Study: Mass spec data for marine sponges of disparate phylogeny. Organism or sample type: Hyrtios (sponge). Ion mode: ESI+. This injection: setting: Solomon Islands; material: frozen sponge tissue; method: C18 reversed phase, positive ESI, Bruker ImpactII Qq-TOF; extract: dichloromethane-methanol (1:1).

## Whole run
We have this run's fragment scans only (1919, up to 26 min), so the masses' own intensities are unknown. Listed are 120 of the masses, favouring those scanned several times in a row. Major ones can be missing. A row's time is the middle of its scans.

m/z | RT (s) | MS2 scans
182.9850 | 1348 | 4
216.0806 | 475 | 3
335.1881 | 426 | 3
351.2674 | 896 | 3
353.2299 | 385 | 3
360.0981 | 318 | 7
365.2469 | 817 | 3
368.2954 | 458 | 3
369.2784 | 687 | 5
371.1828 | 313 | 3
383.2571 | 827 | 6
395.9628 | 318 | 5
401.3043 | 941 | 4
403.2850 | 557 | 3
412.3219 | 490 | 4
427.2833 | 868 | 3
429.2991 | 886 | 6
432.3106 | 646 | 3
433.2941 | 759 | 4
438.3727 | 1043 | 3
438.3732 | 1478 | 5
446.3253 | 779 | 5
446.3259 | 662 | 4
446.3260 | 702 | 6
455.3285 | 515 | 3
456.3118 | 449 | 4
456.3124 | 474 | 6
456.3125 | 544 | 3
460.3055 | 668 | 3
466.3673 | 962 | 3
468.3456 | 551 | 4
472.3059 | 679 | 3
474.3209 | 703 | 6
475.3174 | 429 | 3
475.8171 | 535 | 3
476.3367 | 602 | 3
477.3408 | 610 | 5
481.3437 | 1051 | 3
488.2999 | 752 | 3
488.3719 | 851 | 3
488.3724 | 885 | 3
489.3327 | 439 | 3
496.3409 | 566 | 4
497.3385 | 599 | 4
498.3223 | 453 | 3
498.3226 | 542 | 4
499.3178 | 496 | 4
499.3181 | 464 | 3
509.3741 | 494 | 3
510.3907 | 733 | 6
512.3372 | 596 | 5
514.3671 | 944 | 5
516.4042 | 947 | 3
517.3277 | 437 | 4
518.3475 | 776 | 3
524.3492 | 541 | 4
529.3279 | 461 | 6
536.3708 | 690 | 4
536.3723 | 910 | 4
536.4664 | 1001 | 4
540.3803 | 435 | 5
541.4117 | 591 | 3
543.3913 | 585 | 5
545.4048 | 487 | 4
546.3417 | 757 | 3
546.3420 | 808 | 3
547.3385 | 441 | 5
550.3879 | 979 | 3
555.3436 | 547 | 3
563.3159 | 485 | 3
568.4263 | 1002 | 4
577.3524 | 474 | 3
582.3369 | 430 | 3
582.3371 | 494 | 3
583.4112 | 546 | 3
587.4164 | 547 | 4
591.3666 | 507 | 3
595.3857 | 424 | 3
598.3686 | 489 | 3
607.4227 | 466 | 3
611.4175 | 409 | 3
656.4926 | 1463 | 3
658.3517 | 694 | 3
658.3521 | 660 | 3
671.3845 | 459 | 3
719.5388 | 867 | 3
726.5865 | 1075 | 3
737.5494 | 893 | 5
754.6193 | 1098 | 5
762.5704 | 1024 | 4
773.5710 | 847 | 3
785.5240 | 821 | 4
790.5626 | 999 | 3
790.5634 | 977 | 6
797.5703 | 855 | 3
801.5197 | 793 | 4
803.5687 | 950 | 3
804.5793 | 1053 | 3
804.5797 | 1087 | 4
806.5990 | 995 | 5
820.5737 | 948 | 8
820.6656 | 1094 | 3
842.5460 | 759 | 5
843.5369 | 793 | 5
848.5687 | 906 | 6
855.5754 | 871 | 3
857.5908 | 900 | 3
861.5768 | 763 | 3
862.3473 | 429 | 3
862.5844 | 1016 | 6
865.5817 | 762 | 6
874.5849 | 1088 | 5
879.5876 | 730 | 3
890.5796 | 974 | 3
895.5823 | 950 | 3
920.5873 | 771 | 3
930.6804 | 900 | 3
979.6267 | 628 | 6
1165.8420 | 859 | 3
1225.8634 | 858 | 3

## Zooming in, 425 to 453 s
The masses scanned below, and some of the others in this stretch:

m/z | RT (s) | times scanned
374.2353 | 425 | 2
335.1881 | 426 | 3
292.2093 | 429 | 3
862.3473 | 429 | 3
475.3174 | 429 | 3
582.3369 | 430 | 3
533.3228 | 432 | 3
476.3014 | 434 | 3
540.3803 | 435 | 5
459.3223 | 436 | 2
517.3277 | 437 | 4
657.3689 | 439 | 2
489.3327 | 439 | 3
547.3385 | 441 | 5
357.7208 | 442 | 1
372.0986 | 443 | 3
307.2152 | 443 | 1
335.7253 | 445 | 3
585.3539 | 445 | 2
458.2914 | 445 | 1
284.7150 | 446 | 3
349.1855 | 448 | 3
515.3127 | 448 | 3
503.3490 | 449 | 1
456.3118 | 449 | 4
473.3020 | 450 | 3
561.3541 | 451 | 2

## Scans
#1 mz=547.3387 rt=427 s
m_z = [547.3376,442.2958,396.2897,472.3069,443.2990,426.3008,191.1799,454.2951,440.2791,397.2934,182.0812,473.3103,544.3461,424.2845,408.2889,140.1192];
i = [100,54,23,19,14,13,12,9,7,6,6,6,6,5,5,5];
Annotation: Neutral losses: C2H5NO2 to 472.3069. Formula candidates: C30H47N2O7+, score 0.12.

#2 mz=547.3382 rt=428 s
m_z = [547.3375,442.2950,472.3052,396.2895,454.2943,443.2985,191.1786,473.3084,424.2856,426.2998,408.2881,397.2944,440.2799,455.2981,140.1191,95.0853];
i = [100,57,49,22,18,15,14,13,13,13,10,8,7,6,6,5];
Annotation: Neutral losses: C2H5NO2 to 472.3052. Small ions: 95.0853 C7H11+. Formula candidates: C30H47N2O7+, score 0.39.

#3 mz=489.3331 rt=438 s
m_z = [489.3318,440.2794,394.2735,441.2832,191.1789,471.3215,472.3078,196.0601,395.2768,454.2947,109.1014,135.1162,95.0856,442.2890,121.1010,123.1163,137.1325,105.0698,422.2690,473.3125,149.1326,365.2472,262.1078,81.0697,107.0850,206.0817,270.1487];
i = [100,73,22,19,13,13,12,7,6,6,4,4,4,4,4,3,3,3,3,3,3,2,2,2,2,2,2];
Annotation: Ion formula C28H45N2O5+; adduct and structure open. Confidence 0.91.
Peak assignments:
95.0856 C7H11+
105.0698 C8H9+
109.1014 C8H13+
121.1010 C9H13+
123.1163 C9H15+
135.1162 C10H15+
137.1325 C10H17+
196.0601 C9H10NO4+
394.2735 C26H36NO2+
422.2690 C27H36NO3+
440.2794 C27H38NO4+
454.2947 C28H40NO4+ (loss of H2O + NH3)
471.3215 C28H43N2O4+ (loss of H2O)
489.3318 C28H45N2O5+ (precursor)

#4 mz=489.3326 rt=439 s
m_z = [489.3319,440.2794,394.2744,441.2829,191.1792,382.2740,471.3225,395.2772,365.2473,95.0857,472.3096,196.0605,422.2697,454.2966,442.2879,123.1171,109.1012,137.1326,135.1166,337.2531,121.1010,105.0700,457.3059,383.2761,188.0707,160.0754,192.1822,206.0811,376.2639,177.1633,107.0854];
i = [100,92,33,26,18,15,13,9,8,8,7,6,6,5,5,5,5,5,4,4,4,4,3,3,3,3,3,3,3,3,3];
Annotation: Ion formula C28H45N2O5+; adduct and structure open. Confidence 0.91.
Peak assignments:
95.0857 C7H11+
109.1012 C8H13+
121.1010 C9H13+
123.1171 C9H15+
135.1166 C10H15+
137.1326 C10H17+
196.0605 C9H10NO4+
337.2531 C24H33O+
365.2473 C25H33O2+
382.2740 C25H36NO2+
394.2744 C26H36NO2+
422.2697 C27H36NO3+
440.2794 C27H38NO4+
454.2966 C28H40NO4+ (loss of H2O + NH3)
471.3225 C28H43N2O4+ (loss of H2O)
489.3319 C28H45N2O5+ (precursor)

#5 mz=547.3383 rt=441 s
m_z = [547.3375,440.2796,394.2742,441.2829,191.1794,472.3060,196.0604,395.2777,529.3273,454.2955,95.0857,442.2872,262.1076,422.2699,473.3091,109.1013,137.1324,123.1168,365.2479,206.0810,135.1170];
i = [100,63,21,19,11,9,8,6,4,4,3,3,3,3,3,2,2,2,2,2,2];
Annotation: Likely formula C30H46N2O7 ([M+H]+, ion C30H47N2O7+). Confidence 0.84.
Peak assignments:
95.0857 C7H11+
196.0604 C9H10NO4+
262.1076 C14H16NO4+
394.2742 C26H36NO2+
422.2699 C27H36NO3+
440.2796 C27H38NO4+
454.2955 C28H40NO4+ (loss of C2H7NO3)
472.3060 C28H42NO5+ (loss of C2H5NO2)
529.3273 C30H45N2O6+ (loss of H2O)
547.3375 C30H47N2O7+ (precursor)

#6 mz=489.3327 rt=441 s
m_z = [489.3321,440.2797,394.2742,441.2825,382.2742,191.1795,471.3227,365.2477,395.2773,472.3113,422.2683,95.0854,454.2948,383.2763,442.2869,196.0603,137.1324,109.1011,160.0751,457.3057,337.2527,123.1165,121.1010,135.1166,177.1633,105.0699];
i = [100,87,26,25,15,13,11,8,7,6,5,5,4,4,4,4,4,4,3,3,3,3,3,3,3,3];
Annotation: Ion formula C28H45N2O5+; adduct and structure open. Confidence 0.91.
Peak assignments:
95.0854 C7H11+
109.1011 C8H13+
137.1324 C10H17+
196.0603 C9H10NO4+
365.2477 C25H33O2+
382.2742 C25H36NO2+
394.2742 C26H36NO2+
422.2683 C27H36NO3+
440.2797 C27H38NO4+
454.2948 C28H40NO4+ (loss of H2O + NH3)
471.3227 C28H43N2O4+ (loss of H2O)
489.3321 C28H45N2O5+ (precursor)

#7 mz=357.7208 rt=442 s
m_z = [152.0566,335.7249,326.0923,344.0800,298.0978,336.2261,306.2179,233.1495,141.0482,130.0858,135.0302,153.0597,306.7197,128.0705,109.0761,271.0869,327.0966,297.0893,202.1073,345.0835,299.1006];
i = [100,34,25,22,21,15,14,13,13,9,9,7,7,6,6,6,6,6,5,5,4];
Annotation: Small ions: 128.0705 C6H10NO2+, 109.0761 C6H9N2+.

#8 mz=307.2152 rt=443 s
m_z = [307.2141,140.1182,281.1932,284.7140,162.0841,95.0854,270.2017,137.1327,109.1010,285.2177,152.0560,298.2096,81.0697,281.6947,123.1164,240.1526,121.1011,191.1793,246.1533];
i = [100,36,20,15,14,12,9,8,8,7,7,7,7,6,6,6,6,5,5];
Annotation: Ion formula probably C19H28N2Na+. Another ion of the same compound would help confirm this.

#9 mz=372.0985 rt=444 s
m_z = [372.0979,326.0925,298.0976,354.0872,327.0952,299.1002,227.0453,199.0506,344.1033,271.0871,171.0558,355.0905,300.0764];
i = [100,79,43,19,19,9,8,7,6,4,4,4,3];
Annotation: Tentatively O=C(O)c1cc2c([nH]c3ccc(O)cc32)c(C(=O)c2c[nH]c3ccccc23)n1 or a related isomer (C21H13N3O4, [M+H]+). Confidence 0.52.
Ranked candidates for C21H13N3O4 [M+H]+:
O=C(O)c1cc2c([nH]c3ccc(O)cc32)c(C(=O)c2c[nH]c3ccccc23)n1 36%
not listed 64%
Peak assignments:
171.0558 C10H7N2O+
199.0506 C11H7N2O2+
227.0453 C12H7N2O3+
271.0871 C18H11N2O+
298.0976 C19H12N3O+ (loss of C2H2O3)
326.0925 C20H12N3O2+ (loss of CH2O2)
344.1033 C20H14N3O3+ (loss of CO)
354.0872 C21H12N3O3+ (loss of H2O)
372.0979 C21H14N3O4+ (precursor)

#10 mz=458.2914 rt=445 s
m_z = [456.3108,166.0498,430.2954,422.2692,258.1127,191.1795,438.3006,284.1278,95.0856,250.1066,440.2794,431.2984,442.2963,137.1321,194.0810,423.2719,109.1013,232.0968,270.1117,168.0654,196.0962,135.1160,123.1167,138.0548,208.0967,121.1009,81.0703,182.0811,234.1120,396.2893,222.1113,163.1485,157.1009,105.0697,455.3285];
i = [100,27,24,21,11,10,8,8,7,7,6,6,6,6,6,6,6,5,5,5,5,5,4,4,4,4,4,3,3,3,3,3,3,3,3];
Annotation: Ion formula probably C27H40NO5+.

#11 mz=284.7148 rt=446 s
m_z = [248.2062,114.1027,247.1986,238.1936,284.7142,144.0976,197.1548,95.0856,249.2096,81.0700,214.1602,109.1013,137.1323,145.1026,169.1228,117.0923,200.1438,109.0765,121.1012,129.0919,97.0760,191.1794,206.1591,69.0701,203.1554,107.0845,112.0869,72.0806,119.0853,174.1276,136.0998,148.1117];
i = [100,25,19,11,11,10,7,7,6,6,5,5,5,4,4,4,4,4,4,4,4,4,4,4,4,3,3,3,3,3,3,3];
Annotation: Small ions: 81.0700 C6H9+.

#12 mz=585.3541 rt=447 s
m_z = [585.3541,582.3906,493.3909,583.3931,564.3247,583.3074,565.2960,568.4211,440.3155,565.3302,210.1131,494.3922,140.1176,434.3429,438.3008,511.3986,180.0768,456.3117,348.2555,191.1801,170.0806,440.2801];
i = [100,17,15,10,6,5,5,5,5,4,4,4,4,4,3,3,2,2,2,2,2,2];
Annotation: Neutral losses: C5H7NO3 to 456.3117. Small ions: 140.1176 C7H14N3+.

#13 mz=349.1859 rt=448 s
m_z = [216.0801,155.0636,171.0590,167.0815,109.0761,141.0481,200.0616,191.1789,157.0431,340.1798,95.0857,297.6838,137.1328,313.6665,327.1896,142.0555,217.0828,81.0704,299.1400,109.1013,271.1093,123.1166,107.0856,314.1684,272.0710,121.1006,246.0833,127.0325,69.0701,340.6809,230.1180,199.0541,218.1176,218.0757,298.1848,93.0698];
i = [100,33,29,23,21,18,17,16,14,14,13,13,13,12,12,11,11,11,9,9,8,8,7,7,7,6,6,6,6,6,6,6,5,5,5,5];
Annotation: Small ions: 137.1328 C10H17+, 123.1166 C9H15+, 121.1006 C9H13+, 109.1013 C8H13+, 109.0761 C6H9N2+, 107.0856 C8H11+, 95.0857 C7H11+, 93.0698 C7H9+, 81.0704 C6H9+, 69.0701 C5H9+.

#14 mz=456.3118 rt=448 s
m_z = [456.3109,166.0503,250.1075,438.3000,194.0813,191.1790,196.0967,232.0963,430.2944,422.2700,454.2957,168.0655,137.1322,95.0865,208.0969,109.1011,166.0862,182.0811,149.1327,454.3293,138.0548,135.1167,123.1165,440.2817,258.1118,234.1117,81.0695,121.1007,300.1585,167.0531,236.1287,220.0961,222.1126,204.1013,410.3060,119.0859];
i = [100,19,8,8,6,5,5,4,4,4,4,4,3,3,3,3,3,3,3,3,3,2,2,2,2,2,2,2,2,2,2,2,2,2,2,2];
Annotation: Ion formula C28H42NO4+; adduct and structure open. Confidence 0.97.
Peak assignments:
81.0695 C6H9+
109.1011 C8H13+
119.0859 C9H11+
121.1007 C9H13+
123.1165 C9H15+
135.1167 C10H15+
137.1322 C10H17+
138.0548 C7H8NO2+
149.1327 C11H17+
166.0503 C8H8NO3+
166.0862 C9H12NO2+
168.0655 C8H10NO3+
182.0811 C9H12NO3+
194.0813 C10H12NO3+
196.0967 C10H14NO3+
204.1013 C12H14NO2+
208.0969 C11H14NO3+
220.0961 C12H14NO3+
222.1126 C12H16NO3+
232.0963 C13H14NO3+
234.1117 C13H16NO3+
236.1287 C13H18NO3+
250.1075 C13H16NO4+
258.1118 C15H16NO3+
300.1585 C18H22NO3+
410.3060 C27H40NO2+ (loss of CH2O2)
422.2700 C27H36NO3+
430.2944 C26H40NO4+ (loss of C2H2)
438.3000 C28H40NO3+ (loss of H2O)
456.3109 C28H42NO4+ (precursor)

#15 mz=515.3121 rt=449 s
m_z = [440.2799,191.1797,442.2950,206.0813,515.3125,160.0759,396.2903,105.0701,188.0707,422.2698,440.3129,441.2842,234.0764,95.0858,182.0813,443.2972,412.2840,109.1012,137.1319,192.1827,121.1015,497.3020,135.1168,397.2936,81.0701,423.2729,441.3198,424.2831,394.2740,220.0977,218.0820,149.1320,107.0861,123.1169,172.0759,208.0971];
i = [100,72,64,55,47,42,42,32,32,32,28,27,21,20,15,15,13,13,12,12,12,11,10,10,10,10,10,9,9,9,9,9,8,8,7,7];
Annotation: Neutral losses: H2O to 497.3020, C2H5NO2 to 440.2799. Small ions: 149.1320 C11H17+, 137.1319 C10H17+, 135.1168 C10H15+, 123.1169 C9H15+, 121.1015 C9H13+, 109.1012 C8H13+, 107.0861 C8H11+, 105.0701 C8H9+, 95.0858 C7H11+, 81.0701 C6H9+. Formula candidates: C29H43N2O6+, score 0.50.

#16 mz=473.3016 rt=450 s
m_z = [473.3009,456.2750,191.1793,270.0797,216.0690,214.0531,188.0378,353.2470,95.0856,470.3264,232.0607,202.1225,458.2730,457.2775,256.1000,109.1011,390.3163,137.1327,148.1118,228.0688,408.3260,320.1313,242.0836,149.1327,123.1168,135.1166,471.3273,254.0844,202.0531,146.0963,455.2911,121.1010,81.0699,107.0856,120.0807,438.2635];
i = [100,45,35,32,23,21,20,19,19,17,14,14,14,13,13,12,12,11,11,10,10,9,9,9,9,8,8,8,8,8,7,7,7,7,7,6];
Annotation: Neutral losses: NH3 to 456.2750, H2O to 455.2911, H2O + NH3 to 438.2635. Small ions: 149.1327 C11H17+, 148.1118 C10H14N+, 146.0963 C10H12N+, 137.1327 C10H17+, 135.1166 C10H15+, 123.1168 C9H15+, 121.1010 C9H13+, 120.0807 C8H10N+, 109.1011 C8H13+, 107.0856 C8H11+, 95.0856 C7H11+, 81.0699 C6H9+. Commonly read as 120.0807 (phenylalanine immonium), though other structures fit.

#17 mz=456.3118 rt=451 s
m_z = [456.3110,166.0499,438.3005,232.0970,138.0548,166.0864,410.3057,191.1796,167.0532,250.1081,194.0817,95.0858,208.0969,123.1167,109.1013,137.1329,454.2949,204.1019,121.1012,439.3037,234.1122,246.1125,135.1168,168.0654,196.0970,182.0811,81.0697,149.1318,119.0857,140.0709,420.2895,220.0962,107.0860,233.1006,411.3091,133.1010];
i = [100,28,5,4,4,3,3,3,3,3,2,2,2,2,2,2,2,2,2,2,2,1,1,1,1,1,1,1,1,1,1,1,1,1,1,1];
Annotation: Ion formula C28H42NO4+; adduct and structure open. Confidence 0.96.
Peak assignments:
81.0697 C6H9+
95.0858 C7H11+
109.1013 C8H13+
121.1012 C9H13+
123.1167 C9H15+
135.1168 C10H15+
137.1329 C10H17+
138.0548 C7H8NO2+
149.1318 C11H17+
166.0499 C8H8NO3+
166.0864 C9H12NO2+
168.0654 C8H10NO3+
182.0811 C9H12NO3+
194.0817 C10H12NO3+
196.0970 C10H14NO3+
204.1019 C12H14NO2+
208.0969 C11H14NO3+
232.0970 C13H14NO3+
234.1122 C13H16NO3+
246.1125 C14H16NO3+
250.1081 C13H16NO4+
410.3057 C27H40NO2+ (loss of CH2O2)
438.3005 C28H40NO3+ (loss of H2O)
456.3110 C28H42NO4+ (precursor)

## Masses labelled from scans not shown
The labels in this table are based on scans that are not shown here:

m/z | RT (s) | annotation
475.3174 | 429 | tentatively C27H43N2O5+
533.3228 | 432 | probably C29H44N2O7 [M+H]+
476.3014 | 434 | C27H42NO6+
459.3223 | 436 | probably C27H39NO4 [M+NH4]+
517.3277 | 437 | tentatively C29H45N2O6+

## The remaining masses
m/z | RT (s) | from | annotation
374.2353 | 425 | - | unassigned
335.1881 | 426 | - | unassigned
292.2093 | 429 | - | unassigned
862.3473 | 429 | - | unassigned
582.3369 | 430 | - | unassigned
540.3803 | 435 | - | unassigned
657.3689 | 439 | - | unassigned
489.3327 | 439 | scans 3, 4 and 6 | C28H45N2O5+
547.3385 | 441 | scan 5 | probably C30H46N2O7 [M+H]+
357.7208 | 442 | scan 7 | unassigned
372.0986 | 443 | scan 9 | tentatively O=C(O)c1cc2c([nH]c3ccc(O)cc32)c(C(=O)c2c[nH]c3ccccc23)n1 or an isomer, C21H13N3O4 [M+H]+
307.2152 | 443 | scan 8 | tentatively C19H28N2Na+
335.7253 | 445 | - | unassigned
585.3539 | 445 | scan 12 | unassigned
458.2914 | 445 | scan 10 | tentatively C27H40NO5+
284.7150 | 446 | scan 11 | unassigned
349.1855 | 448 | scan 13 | unassigned
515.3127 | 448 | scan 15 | unassigned
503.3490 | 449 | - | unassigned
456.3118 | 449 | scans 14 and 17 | C28H42NO4+
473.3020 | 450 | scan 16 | unassigned
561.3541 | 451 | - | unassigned